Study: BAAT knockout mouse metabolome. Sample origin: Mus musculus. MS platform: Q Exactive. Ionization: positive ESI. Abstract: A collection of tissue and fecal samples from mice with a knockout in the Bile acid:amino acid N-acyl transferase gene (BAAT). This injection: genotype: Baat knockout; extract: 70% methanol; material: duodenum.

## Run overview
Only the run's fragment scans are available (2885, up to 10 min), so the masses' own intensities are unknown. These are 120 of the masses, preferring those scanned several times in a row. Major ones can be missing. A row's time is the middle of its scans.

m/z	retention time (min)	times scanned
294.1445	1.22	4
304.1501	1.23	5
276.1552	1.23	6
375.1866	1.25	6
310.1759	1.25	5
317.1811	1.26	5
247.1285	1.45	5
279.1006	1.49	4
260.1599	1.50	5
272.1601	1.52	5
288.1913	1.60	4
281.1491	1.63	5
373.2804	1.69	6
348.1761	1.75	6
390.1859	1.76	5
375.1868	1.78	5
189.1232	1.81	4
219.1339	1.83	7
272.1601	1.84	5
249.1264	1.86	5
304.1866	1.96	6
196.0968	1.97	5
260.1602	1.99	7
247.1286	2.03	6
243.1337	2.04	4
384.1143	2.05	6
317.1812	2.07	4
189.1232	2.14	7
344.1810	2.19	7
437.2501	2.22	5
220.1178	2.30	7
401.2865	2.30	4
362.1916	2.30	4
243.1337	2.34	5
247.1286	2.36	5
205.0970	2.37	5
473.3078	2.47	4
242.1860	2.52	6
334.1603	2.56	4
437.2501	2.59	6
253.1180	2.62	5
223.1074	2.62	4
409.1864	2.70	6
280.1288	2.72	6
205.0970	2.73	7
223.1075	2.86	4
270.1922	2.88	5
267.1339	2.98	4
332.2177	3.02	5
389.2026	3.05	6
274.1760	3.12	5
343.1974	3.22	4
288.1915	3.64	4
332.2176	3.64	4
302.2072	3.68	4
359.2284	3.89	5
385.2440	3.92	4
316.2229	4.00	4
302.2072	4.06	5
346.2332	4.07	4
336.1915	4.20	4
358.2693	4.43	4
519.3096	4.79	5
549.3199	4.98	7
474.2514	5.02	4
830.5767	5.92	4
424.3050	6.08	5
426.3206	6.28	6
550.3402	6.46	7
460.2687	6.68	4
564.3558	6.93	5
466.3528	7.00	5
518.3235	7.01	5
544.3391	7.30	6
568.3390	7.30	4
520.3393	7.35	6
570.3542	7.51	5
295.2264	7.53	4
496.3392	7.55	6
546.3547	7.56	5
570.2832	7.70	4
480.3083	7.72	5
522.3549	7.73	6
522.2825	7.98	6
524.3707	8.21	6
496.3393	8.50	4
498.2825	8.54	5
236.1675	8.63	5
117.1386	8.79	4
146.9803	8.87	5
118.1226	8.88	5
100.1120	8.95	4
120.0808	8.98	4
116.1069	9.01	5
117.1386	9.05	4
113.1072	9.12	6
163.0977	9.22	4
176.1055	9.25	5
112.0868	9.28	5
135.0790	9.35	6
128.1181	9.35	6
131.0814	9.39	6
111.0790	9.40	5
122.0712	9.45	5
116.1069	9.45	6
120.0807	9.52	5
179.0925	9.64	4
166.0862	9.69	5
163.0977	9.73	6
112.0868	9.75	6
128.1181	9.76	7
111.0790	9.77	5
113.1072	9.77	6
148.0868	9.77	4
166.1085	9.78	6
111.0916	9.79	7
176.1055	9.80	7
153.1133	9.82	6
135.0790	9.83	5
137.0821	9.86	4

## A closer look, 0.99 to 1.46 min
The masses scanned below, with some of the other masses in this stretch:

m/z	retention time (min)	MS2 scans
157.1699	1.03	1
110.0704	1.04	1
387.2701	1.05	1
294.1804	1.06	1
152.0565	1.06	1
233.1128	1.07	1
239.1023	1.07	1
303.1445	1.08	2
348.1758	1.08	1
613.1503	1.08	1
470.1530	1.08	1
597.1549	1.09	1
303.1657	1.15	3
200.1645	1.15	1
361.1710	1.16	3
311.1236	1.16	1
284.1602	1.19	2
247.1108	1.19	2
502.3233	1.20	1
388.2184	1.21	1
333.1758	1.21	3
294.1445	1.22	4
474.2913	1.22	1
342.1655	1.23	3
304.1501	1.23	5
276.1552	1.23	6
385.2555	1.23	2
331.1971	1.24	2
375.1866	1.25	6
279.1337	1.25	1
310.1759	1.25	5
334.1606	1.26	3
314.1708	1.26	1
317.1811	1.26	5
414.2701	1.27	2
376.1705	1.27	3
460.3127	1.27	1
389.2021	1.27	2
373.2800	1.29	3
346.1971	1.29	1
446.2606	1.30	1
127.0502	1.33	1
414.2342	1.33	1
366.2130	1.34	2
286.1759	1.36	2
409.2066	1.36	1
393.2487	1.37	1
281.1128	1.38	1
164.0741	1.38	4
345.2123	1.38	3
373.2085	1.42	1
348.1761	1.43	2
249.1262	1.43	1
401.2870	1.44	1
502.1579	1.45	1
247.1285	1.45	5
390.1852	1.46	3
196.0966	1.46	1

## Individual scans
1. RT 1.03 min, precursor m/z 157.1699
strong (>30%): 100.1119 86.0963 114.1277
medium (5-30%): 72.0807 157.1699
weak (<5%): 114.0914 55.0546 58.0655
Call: Ion C9H21N2+, likely [M+H]+ of C9H20N2; structure open. Confidence 0.95.
Peaks:
  72.0807 = C4H10N+ (C5H11N lost)
  86.0963 = C5H12N+ (C4H9N lost)
  100.1119 = C6H14N+ (C3H7N lost)
  114.1277 = C7H16N+ (C2H5N lost)
  157.1699 = precursor

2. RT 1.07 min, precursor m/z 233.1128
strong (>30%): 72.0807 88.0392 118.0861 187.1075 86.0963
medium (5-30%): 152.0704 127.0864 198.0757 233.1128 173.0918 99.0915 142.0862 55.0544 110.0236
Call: Level 3: related to the [M+H]+ ion of aspartylleucine, CC(C)CC(NC(=O)C(N)CC(=O)O)C(=O)O, with -CH2 (-14.0157 Da). Formula C9H16N2O5, [M+H]+. Suggests one CH2 fewer (demethylated form or lower homolog). The scaffold is a hypothesis.
Peaks:
  55.0544 = C4H7+
  72.0807 = C4H10N+
  86.0963 = C5H12N+
  88.0392 = C3H6NO2+
  99.0915 = C5H11N2+
  110.0236 = C5H4NO2+
  118.0861 = C5H12NO2+
  127.0864 = C6H11N2O+
  142.0862 = C7H12NO2+ (C2H5NO3 lost)
  152.0704 = C8H10NO2+
  173.0918 = C7H13N2O3+ (C2H4O2 lost)
  187.1075 = C8H15N2O3+ (CH2O2 lost)
  198.0757 = C9H12NO4+ (H2O + NH3 lost)
  233.1128 = precursor

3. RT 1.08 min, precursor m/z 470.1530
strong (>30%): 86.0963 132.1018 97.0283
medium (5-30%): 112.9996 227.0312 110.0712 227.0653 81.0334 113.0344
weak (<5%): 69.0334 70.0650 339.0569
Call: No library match. Formula candidates: C16H29N3O11P+ 0.68; C21H25N3NaO8+ 0.08. If right, neutral C16H28N3O11P, [M+H]+. Assuming C16H29N3O11P+: assigned product ions: 227.0653 C9H11N2O5+, 227.0312 C6H12O7P+, 132.1018 C6H14NO2+, 113.0344 C4H5N2O2+, 112.9996 CH6O4P+, 110.0712 C5H8N3+, 97.0283 C5H5O2+, 86.0963 C5H12N+, 81.0334 C5H5O+, 69.0334 C4H5O+.

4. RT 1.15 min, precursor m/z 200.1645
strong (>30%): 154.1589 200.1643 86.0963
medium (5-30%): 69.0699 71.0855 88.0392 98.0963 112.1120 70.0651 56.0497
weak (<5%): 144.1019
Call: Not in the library, but it fragments like 2-methyl-2-(piperidin-1-yl)propanoic acid (CC(C)(C(=O)O)N1CCCCC1) offset by +28.0313 = +C2H4. Likely C11H21NO2, observed as [M+H]+. The formula is firmer than the structure.
Peaks:
  56.0497 = C3H6N+
  69.0699 = C5H9+
  70.0651 = C4H8N+
  86.0963 = C5H12N+
  98.0963 = C6H12N+
  112.1120 = C7H14N+ (C4H8O2 lost)
  154.1589 = C10H20N+ (CH2O2 lost)
  200.1643 = precursor

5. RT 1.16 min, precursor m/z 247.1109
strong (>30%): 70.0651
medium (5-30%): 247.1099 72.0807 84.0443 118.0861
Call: The ion is C10H19N2O3S+. Confidence 1.00. Class: Carboxylic acids and derivatives.
Peaks:
  70.0651 = C4H8N+
  72.0807 = C4H10N+
  84.0443 = C4H6NO+
  118.0861 = C5H12NO2+
  247.1099 = precursor

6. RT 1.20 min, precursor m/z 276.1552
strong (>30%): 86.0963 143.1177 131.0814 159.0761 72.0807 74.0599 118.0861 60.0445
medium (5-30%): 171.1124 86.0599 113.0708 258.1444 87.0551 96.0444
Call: Ion C11H22N3O5+, likely [M+H]+ of C11H21N3O5; structure open. Confidence 1.00.
Peaks:
  60.0445 = C2H6NO+
  72.0807 = C4H10N+
  74.0599 = C3H8NO+
  86.0599 = C4H8NO+
  86.0963 = C5H12N+
  87.0551 = C3H7N2O+
  96.0444 = C5H6NO+
  113.0708 = C5H9N2O+
  118.0861 = C5H12NO2+
  131.0814 = C5H11N2O2+
  143.1177 = C7H15N2O+
  159.0761 = C6H11N2O3+
  171.1124 = C8H15N2O2+
  258.1444 = C11H20N3O4+ (H2O lost)
Ranked candidates for C11H21N3O5 [M+H]+:
  0.29 Gly-Thr-Val, CC(C)C(NC(=O)C(NC(=O)CN)C(C)O)C(=O)O
  0.13 Ser-Ala-Val, CC(NC(=O)C(N)CO)C(=O)NC(C(=O)O)C(C)C
  0.03 Ala-Ser-Val, CC(N)C(=O)NC(CO)C(=O)NC(C(=O)O)C(C)C
  0.55 none of these

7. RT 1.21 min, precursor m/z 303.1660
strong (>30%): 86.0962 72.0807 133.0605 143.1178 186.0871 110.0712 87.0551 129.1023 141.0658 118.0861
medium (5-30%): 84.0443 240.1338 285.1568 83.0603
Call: Best ion formula, uncertain: C12H23N4O5+. Confidence 0.69.
Peaks:
  72.0807 = C4H10N+
  83.0603 = C4H7N2+
  84.0443 = C4H6NO+
  86.0962 = C5H12N+
  87.0551 = C3H7N2O+
  110.0712 = C5H8N3+
  118.0861 = C5H12NO2+
  129.1023 = C6H13N2O+
  133.0605 = C4H9N2O3+
  141.0658 = C6H9N2O2+
  143.1178 = C7H15N2O+
  186.0871 = C7H12N3O3+
  240.1338 = C11H18N3O3+ (CH5NO2 lost)

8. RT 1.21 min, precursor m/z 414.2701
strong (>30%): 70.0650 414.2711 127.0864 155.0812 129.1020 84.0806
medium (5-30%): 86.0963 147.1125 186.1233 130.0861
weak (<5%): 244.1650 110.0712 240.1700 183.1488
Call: Ion C19H36N5O5+, likely [M+H]+ of C19H35N5O5; structure open. Confidence 1.00. Class: Polypeptides.
Peaks:
  70.0650 = C4H8N+
  84.0806 = C5H10N+
  86.0963 = C5H12N+
  110.0712 = C5H8N3+
  127.0864 = C6H11N2O+
  129.1020 = C6H13N2O+
  130.0861 = C6H12NO2+
  147.1125 = C6H15N2O2+
  155.0812 = C7H11N2O2+
  183.1488 = C10H19N2O+
  186.1233 = C8H16N3O2+
  240.1700 = C12H22N3O2+
  244.1650 = C11H22N3O3+
  414.2711 = precursor
Ranked candidates for C19H35N5O5 [M+H]+:
  0.11 CC(C)CC(N)C(=O)NCC(=O)N1CCCC1C(=O)NC(CCCCN)C(=O)O (in silico)
  0.06 CCC(C)C(N)C(=O)NCC(=O)N1CCCC1C(=O)NC(CCCCN)C(=O)O (in silico)
  0.83 none of these

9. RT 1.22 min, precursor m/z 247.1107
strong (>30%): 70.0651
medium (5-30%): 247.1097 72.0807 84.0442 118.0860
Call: The ion is C10H19N2O3S+. Confidence 0.94. Class: Carboxylic acids and derivatives.
Peaks:
  70.0651 = C4H8N+
  72.0807 = C4H10N+
  84.0442 = C4H6NO+
  118.0860 = C5H12NO2+
  247.1097 = precursor

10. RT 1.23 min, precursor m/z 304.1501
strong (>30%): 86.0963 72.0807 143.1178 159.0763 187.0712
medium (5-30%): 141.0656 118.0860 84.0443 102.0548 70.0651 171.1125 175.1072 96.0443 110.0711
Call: Ion C12H22N3O6+, likely [M+H]+ of C12H21N3O6; structure open. Confidence 0.97.
Peaks:
  70.0651 = C4H8N+
  72.0807 = C4H10N+
  84.0443 = C4H6NO+
  86.0963 = C5H12N+
  96.0443 = C5H6NO+
  102.0548 = C4H8NO2+
  110.0711 = C5H8N3+
  118.0860 = C5H12NO2+
  141.0656 = C6H9N2O2+
  143.1178 = C7H15N2O+
  159.0763 = C6H11N2O3+
  171.1125 = C8H15N2O2+
  175.1072 = C7H15N2O3+
  187.0712 = C7H11N2O4+
Ranked candidates for C12H21N3O6 [M+H]+:
  0.10 Val-Ala-Asp, CC(NC(=O)C(N)C(C)C)C(=O)NC(CC(=O)O)C(=O)O
  0.04 Gly-Ile-Asp, CCC(C)C(NC(=O)CN)C(=O)NC(CC(=O)O)C(=O)O
  0.86 none of these

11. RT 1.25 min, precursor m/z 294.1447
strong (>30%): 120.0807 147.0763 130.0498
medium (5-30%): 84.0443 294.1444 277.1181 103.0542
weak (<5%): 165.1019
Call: Formula C14H19N3O4, ion [M+H]+. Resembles Phe-Gln (NC(=O)CCC(NC(=O)C(N)Cc1ccccc1)C(=O)O) but not peak for peak; possibly an isomer.
Peaks:
  84.0443 = C4H6NO+
  120.0807 = C8H10N+
  130.0498 = C5H8NO3+
  147.0763 = C5H11N2O3+
  165.1019 = C9H13N2O+
  277.1181 = C14H17N2O4+ (NH3 lost)
  294.1444 = precursor

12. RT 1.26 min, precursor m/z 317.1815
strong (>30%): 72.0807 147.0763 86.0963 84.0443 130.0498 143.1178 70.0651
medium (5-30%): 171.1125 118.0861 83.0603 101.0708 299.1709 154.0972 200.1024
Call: Ion C13H25N4O5+, likely [M+H]+ of C13H24N4O5; structure open. Confidence 0.95.
Peaks:
  70.0651 = C4H8N+
  72.0807 = C4H10N+
  83.0603 = C4H7N2+
  84.0443 = C4H6NO+
  86.0963 = C5H12N+
  101.0708 = C4H9N2O+
  118.0861 = C5H12NO2+
  130.0498 = C5H8NO3+
  143.1178 = C7H15N2O+
  147.0763 = C5H11N2O3+
  154.0972 = C7H12N3O+
  171.1125 = C8H15N2O2+
  200.1024 = C8H14N3O3+
  299.1709 = C13H23N4O4+ (H2O lost)
Ranked candidates for C13H24N4O5 [M+H]+:
  0.09 Gly-Ile-Gln, CCC(C)C(NC(=O)CN)C(=O)NC(CCC(N)=O)C(=O)O
  0.05 Gly-Leu-Gln, CC(C)CC(NC(=O)CN)C(=O)NC(CCC(N)=O)C(=O)O
  0.04 Leu-Ala-Asn, CC(C)CC(N)C(=O)NC(C)C(=O)NC(CC(N)=O)C(=O)O
  0.82 none of these

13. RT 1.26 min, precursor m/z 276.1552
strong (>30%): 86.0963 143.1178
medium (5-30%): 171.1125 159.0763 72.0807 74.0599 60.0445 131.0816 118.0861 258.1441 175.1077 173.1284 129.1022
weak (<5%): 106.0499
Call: Ion C11H22N3O5+, likely [M+H]+ of C11H21N3O5; structure open. Confidence 1.00. Class: Polypeptides.
Peaks:
  60.0445 = C2H6NO+
  72.0807 = C4H10N+
  74.0599 = C3H8NO+
  86.0963 = C5H12N+
  106.0499 = C3H8NO3+
  118.0861 = C5H12NO2+
  129.1022 = C6H13N2O+
  131.0816 = C5H11N2O2+
  143.1178 = C7H15N2O+
  159.0763 = C6H11N2O3+
  171.1125 = C8H15N2O2+
  173.1284 = C8H17N2O2+
  175.1077 = C7H15N2O3+
  258.1441 = C11H20N3O4+ (H2O lost)
Ranked candidates for C11H21N3O5 [M+H]+:
  0.15 Gly-Leu-Ser, CC(C)CC(NC(=O)CN)C(=O)NC(CO)C(=O)O
  0.85 none of these

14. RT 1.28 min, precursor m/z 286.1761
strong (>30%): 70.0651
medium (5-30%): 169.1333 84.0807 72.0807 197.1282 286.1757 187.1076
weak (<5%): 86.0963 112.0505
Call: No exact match. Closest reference: H-Pro-Val-OH, CC(C)C(NC(=O)C1CCCN1)C(=O)O ([M+H]+ 215.1390), shifted by +71.0371 (+C3H5NO). Ion C13H24N3O4+, neutral C13H23N3O4. Probably an alanine-size residue added; the site is not known. The link is tentative.
Peaks:
  70.0651 = C4H8N+
  72.0807 = C4H10N+
  84.0807 = C5H10N+
  86.0963 = C5H12N+
  169.1333 = C9H17N2O+
  187.1076 = C8H15N2O3+ (C5H9NO lost)
  197.1282 = C10H17N2O2+ (C3H7NO2 lost)
  286.1757 = precursor

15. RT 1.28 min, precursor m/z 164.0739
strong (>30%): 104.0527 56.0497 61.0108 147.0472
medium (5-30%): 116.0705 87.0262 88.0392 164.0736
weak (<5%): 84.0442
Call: Neutral formula C6H13NO2S ([M+H]+); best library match Methionine methyl ester, SMILES C(CC(N)C(=O)OC)SC. Belongs to Organic acids and derivatives / Carboxylic acids and derivatives.
Peaks:
  56.0497 = C3H6N+
  61.0108 = C2H5S+
  84.0442 = C4H6NO+
  87.0262 = C4H7S+ (C2H7NO2 lost)
  88.0392 = C3H6NO2+ (C3H8S lost)
  104.0527 = C4H10NS+ (C2H4O2 lost)
  116.0705 = C5H10NO2+ (CH4S lost)
  147.0472 = C6H11O2S+ (NH3 lost)
  164.0736 = precursor

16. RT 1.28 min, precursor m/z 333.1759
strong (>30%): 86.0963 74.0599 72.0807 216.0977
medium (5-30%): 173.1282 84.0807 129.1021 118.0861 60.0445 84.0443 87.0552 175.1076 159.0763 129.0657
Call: Ion C13H25N4O6+, likely [M+H]+ of C13H24N4O6; structure open. Confidence 0.94.
Peaks:
  60.0445 = C2H6NO+
  72.0807 = C4H10N+
  74.0599 = C3H8NO+
  84.0443 = C4H6NO+
  84.0807 = C5H10N+
  86.0963 = C5H12N+
  87.0552 = C3H7N2O+
  118.0861 = C5H12NO2+
  129.0657 = C5H9N2O2+
  129.1021 = C6H13N2O+
  159.0763 = C6H11N2O3+
  173.1282 = C8H17N2O2+
  175.1076 = C7H15N2O3+
  216.0977 = C8H14N3O4+

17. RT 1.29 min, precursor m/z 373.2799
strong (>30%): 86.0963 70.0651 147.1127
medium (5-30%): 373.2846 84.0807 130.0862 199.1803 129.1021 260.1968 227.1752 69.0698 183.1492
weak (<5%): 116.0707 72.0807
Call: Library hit: isoleucylisoleucyllysine; C18H36N4O4; [M+H]+; CCC(C)C(N)C(=O)NC(C(=O)NC(CCCCN)C(=O)O)C(C)CC. Regioisomers cannot be ruled out by MS2.
Peaks:
  70.0651 = C4H8N+
  72.0807 = C4H10N+
  84.0807 = C5H10N+
  86.0963 = C5H12N+
  116.0707 = C5H10NO2+
  129.1021 = C6H13N2O+
  130.0862 = C6H12NO2+
  147.1127 = C6H15N2O2+
  199.1803 = C11H23N2O+
  227.1752 = C12H23N2O2+
  260.1968 = C12H26N3O3+
  373.2846 = precursor

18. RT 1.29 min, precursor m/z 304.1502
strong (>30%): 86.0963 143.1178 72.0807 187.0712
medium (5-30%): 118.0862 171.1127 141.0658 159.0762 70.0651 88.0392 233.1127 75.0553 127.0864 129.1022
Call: Ion C12H22N3O6+, likely [M+H]+ of C12H21N3O6; structure open. Confidence 0.96.
Peaks:
  70.0651 = C4H8N+
  72.0807 = C4H10N+
  75.0553 = C2H7N2O+
  86.0963 = C5H12N+
  88.0392 = C3H6NO2+
  118.0862 = C5H12NO2+
  127.0864 = C6H11N2O+
  129.1022 = C6H13N2O+
  141.0658 = C6H9N2O2+
  143.1178 = C7H15N2O+
  159.0762 = C6H11N2O3+
  171.1127 = C8H15N2O2+
  187.0712 = C7H11N2O4+
  233.1127 = C9H17N2O5+ (C3H5NO lost)
Ranked candidates for C12H21N3O6 [M+H]+:
  0.09 Gly-Ile-Asp, CCC(C)C(NC(=O)CN)C(=O)NC(CC(=O)O)C(=O)O
  0.04 Gly-Leu-Asp, CC(C)CC(NC(=O)CN)C(=O)NC(CC(=O)O)C(=O)O
  0.87 none of these

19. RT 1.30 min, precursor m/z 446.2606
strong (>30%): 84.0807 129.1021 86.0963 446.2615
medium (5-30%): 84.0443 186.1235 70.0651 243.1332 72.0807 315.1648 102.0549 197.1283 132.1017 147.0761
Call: Ion C19H36N5O7+, likely [M+H]+ of C19H35N5O7; structure open. Confidence 0.86.
Peaks:
  70.0651 = C4H8N+
  72.0807 = C4H10N+
  84.0443 = C4H6NO+
  84.0807 = C5H10N+
  86.0963 = C5H12N+
  102.0549 = C4H8NO2+
  129.1021 = C6H13N2O+
  132.1017 = C6H14NO2+
  147.0761 = C5H11N2O3+
  186.1235 = C8H16N3O2+
  197.1283 = C10H17N2O2+
  243.1332 = C11H19N2O4+
  446.2615 = precursor

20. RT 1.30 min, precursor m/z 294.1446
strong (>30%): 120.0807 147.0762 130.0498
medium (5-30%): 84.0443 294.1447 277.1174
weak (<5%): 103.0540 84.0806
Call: Tentative: Phe-Gln (C14H19N3O4, [M+H]+), c1ccc(CC(N)C(=O)NC(CCC(N)=O)C(=O)O)cc1, or a close isomer. Belongs to Organic acids and derivatives > Carboxylic acids and derivatives.
Peaks:
  84.0443 = C4H6NO+
  84.0806 = C5H10N+
  120.0807 = C8H10N+
  130.0498 = C5H8NO3+
  147.0762 = C5H11N2O3+
  277.1174 = C14H17N2O4+ (NH3 lost)
  294.1447 = precursor

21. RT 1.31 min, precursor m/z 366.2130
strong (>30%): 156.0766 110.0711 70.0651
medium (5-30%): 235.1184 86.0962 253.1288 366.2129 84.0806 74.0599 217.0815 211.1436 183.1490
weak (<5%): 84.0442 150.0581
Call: Ion C17H28N5O4+, likely [M+H]+ of C17H27N5O4; structure open. Confidence 0.99.
Peaks:
  70.0651 = C4H8N+
  74.0599 = C3H8NO+
  84.0442 = C4H6NO+
  84.0806 = C5H10N+
  86.0962 = C5H12N+
  110.0711 = C5H8N3+
  156.0766 = C6H10N3O2+
  183.1490 = C10H19N2O+
  211.1436 = C11H19N2O2+
  235.1184 = C11H15N4O2+
  253.1288 = C11H17N4O3+
  366.2129 = precursor
Ranked candidates for C17H27N5O4 [M+H]+:
  0.49 CC(C)CC(N)C(=O)N1CCCC1C(=O)NC(Cc1cnc[nH]1)C(=O)O
  0.06 CCC(C)C(N)C(=O)N1CCCC1C(=O)NC(Cc1cnc[nH]1)C(=O)O
  0.45 none of these

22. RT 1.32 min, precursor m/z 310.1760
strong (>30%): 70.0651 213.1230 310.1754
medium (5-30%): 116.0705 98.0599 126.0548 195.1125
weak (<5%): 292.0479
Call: The ion is C15H24N3O4+. Possibly formed in the source. Confidence 1.00.
Peaks:
  70.0651 = C4H8N+
  98.0599 = C5H8NO+
  116.0705 = C5H10NO2+
  126.0548 = C6H8NO2+
  195.1125 = C10H15N2O2+
  213.1230 = C10H17N2O3+ (C5H7NO lost)
  310.1754 = precursor

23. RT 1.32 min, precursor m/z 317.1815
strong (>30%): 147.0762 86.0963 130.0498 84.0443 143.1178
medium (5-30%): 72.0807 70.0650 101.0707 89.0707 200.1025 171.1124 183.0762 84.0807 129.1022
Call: Ion C13H25N4O5+, likely [M+H]+ of C13H24N4O5; structure open. Confidence 0.97.
Peaks:
  70.0650 = C4H8N+
  72.0807 = C4H10N+
  84.0443 = C4H6NO+
  84.0807 = C5H10N+
  86.0963 = C5H12N+
  89.0707 = C3H9N2O+
  101.0707 = C4H9N2O+
  129.1022 = C6H13N2O+
  130.0498 = C5H8NO3+
  143.1178 = C7H15N2O+
  147.0762 = C5H11N2O3+
  171.1124 = C8H15N2O2+
  183.0762 = C8H11N2O3+
  200.1025 = C8H14N3O3+
Ranked candidates for C13H24N4O5 [M+H]+:
  0.17 Gly-Leu-Gln, CC(C)CC(NC(=O)CN)C(=O)NC(CCC(N)=O)C(=O)O
  0.12 Gly-Ile-Gln, CCC(C)C(NC(=O)CN)C(=O)NC(CCC(N)=O)C(=O)O
  0.71 none of these

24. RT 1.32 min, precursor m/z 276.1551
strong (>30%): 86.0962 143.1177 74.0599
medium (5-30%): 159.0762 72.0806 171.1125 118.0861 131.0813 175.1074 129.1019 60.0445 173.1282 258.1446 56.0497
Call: Ion C11H22N3O5+, likely [M+H]+ of C11H21N3O5; structure open. Confidence 1.00. Class: Polypeptides.
Peaks:
  56.0497 = C3H6N+
  60.0445 = C2H6NO+
  72.0806 = C4H10N+
  74.0599 = C3H8NO+
  86.0962 = C5H12N+
  118.0861 = C5H12NO2+
  129.1019 = C6H13N2O+
  131.0813 = C5H11N2O2+
  143.1177 = C7H15N2O+
  159.0762 = C6H11N2O3+
  171.1125 = C8H15N2O2+
  173.1282 = C8H17N2O2+
  175.1074 = C7H15N2O3+
  258.1446 = C11H20N3O4+ (H2O lost)
Ranked candidates for C11H21N3O5 [M+H]+:
  0.15 Gly-Leu-Ser, CC(C)CC(NC(=O)CN)C(=O)NC(CO)C(=O)O
  0.85 none of these

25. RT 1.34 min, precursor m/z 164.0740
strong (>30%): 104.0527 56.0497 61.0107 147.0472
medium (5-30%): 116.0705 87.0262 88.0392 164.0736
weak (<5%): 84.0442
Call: Methionine methyl ester, C6H13NO2S, [M+H]+, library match (level 2). SMILES COC(=O)C(N)CCSC Isomers are not excluded.
Peaks:
  56.0497 = C3H6N+
  61.0107 = C2H5S+
  84.0442 = C4H6NO+
  87.0262 = C4H7S+ (C2H7NO2 lost)
  88.0392 = C3H6NO2+ (C3H8S lost)
  104.0527 = C4H10NS+ (C2H4O2 lost)
  116.0705 = C5H10NO2+ (CH4S lost)
  147.0472 = C6H11O2S+ (NH3 lost)
  164.0736 = precursor

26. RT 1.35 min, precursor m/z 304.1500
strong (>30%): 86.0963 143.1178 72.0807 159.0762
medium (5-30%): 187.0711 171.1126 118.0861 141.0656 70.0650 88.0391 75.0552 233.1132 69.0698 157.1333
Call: Ion C12H22N3O6+, likely [M+H]+ of C12H21N3O6; structure open. Confidence 0.97.
Peaks:
  69.0698 = C5H9+
  70.0650 = C4H8N+
  72.0807 = C4H10N+
  75.0552 = C2H7N2O+
  86.0963 = C5H12N+
  88.0391 = C3H6NO2+
  118.0861 = C5H12NO2+
  141.0656 = C6H9N2O2+
  143.1178 = C7H15N2O+
  157.1333 = C8H17N2O+
  159.0762 = C6H11N2O3+
  171.1126 = C8H15N2O2+
  187.0711 = C7H11N2O4+
  233.1132 = C9H17N2O5+ (C3H5NO lost)
Ranked candidates for C12H21N3O6 [M+H]+:
  0.09 Gly-Ile-Asp, CCC(C)C(NC(=O)CN)C(=O)NC(CC(=O)O)C(=O)O
  0.04 Gly-Leu-Asp, CC(C)CC(NC(=O)CN)C(=O)NC(CC(=O)O)C(=O)O
  0.87 none of these

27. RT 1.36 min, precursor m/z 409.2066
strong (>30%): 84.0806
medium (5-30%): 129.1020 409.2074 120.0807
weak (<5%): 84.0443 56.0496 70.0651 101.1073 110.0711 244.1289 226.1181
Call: Ion C19H29N4O6+, likely [M+H]+ of C19H28N4O6; structure open. Confidence 1.00.
Peaks:
  56.0496 = C3H6N+
  70.0651 = C4H8N+
  84.0443 = C4H6NO+
  84.0806 = C5H10N+
  120.0807 = C8H10N+
  129.1020 = C6H13N2O+
  409.2074 = precursor
Ranked candidates for C19H28N4O6 [M+H]+:
  0.49 Lys-Asp-Phe, NCCCCC(N)C(=O)NC(CC(=O)O)C(=O)NC(Cc1ccccc1)C(=O)O
  0.51 none of these

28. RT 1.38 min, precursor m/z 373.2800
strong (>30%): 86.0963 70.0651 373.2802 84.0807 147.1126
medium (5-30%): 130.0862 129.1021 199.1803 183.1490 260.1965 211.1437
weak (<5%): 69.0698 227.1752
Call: C18H36N4O4, seen as [M+H]+. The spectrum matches isoleucylisoleucyllysine, CCC(C)C(N)C(=O)NC(C(=O)NC(CCCCN)C(=O)O)C(C)CC (MSI level 2). A positional isomer or stereoisomer could give the same spectrum.
Peaks:
  70.0651 = C4H8N+
  84.0807 = C5H10N+
  86.0963 = C5H12N+
  129.1021 = C6H13N2O+
  130.0862 = C6H12NO2+
  147.1126 = C6H15N2O2+
  199.1803 = C11H23N2O+
  227.1752 = C12H23N2O2+
  260.1965 = C12H26N3O3+
  373.2802 = precursor

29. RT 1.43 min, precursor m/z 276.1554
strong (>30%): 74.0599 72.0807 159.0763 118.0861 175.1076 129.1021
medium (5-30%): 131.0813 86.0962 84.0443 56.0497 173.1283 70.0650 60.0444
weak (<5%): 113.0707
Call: Ion C11H22N3O5+, likely [M+H]+ of C11H21N3O5; structure open. Confidence 0.98.
Peaks:
  56.0497 = C3H6N+
  60.0444 = C2H6NO+
  70.0650 = C4H8N+
  72.0807 = C4H10N+
  74.0599 = C3H8NO+
  84.0443 = C4H6NO+
  86.0962 = C5H12N+
  113.0707 = C5H9N2O+
  118.0861 = C5H12NO2+
  129.1021 = C6H13N2O+
  131.0813 = C5H11N2O2+
  159.0763 = C6H11N2O3+
  173.1283 = C8H17N2O2+
  175.1076 = C7H15N2O3+
Ranked candidates for C11H21N3O5 [M+H]+:
  0.27 Thr-Gly-Val, CC(C)C(NC(=O)CNC(=O)C(N)C(C)O)C(=O)O
  0.73 none of these

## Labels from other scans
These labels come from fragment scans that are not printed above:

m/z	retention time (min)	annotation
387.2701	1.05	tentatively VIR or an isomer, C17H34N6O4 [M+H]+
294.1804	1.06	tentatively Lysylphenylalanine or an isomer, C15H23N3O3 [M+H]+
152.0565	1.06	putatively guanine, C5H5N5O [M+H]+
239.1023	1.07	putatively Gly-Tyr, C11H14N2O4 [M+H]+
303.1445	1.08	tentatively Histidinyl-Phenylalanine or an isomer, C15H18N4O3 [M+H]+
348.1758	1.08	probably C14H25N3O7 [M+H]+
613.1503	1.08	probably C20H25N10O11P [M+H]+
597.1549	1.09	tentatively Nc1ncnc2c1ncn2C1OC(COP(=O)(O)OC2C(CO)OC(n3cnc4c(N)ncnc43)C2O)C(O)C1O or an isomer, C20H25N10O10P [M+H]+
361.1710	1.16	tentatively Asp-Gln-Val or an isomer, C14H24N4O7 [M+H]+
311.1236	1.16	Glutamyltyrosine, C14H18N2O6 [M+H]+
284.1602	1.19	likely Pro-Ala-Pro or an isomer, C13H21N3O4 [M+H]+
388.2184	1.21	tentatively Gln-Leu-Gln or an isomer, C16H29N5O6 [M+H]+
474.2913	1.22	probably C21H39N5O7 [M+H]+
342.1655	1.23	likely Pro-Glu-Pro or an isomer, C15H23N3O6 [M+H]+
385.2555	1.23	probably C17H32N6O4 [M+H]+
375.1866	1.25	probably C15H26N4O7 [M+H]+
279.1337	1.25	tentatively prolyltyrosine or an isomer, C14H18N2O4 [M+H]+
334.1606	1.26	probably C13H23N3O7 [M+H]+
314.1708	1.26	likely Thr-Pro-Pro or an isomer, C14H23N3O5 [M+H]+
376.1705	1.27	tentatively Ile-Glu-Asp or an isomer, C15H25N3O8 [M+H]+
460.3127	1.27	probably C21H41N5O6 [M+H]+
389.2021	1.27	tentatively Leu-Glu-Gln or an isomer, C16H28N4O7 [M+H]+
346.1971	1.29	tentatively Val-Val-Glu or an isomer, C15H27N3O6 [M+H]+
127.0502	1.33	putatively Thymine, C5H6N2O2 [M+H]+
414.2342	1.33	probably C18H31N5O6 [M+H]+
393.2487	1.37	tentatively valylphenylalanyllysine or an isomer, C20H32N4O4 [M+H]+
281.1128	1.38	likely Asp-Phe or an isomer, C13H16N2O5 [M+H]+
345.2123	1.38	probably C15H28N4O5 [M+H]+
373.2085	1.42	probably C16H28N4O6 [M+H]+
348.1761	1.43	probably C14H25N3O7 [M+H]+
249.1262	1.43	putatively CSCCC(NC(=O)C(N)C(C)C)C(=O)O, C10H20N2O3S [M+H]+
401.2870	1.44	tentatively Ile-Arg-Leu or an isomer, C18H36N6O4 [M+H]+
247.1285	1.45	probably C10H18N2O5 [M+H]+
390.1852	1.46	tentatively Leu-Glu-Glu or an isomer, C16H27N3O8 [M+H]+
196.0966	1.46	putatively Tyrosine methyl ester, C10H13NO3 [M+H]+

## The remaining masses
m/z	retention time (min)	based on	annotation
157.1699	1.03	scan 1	probably C9H20N2 [M+H]+
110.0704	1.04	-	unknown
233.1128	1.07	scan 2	probably C9H16N2O5 [M+H]+
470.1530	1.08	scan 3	unknown
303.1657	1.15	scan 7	tentatively C12H23N4O5+
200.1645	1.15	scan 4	probably C11H21NO2 [M+H]+
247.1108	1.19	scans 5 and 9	C10H19N2O3S+
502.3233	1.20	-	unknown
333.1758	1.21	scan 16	probably C13H24N4O6 [M+H]+
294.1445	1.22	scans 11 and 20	tentatively Phe-Gln or an isomer, C14H19N3O4 [M+H]+
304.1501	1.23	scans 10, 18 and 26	probably C12H21N3O6 [M+H]+
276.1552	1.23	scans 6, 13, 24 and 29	probably C11H21N3O5 [M+H]+
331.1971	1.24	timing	probably [M+NH4]+ of the molecule that gives 314.1708 (likely Thr-Pro-Pro or an isomer)
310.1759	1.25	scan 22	C15H24N3O4+
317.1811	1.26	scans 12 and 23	probably C13H24N4O5 [M+H]+
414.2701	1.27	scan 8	probably C19H35N5O5 [M+H]+
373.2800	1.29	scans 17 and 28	putatively isoleucylisoleucyllysine or an isomer, C18H36N4O4 [M+H]+
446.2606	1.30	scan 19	probably C19H35N5O7 [M+H]+
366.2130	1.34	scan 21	probably C17H27N5O4 [M+H]+
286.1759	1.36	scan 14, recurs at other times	probably C13H23N3O4 [M+H]+ (perhaps background, or a peak's tail)
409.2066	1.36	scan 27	probably C19H28N4O6 [M+H]+
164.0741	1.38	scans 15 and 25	putatively Methionine methyl ester, C6H13NO2S [M+H]+
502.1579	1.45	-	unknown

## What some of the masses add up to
- At 1.26 min, 2 masses probably come from one molecule, likely Thr-Pro-Pro or an isomer (C14H23N3O5): 314.1708 [M+H]+ and 331.1971 [M+NH4]+.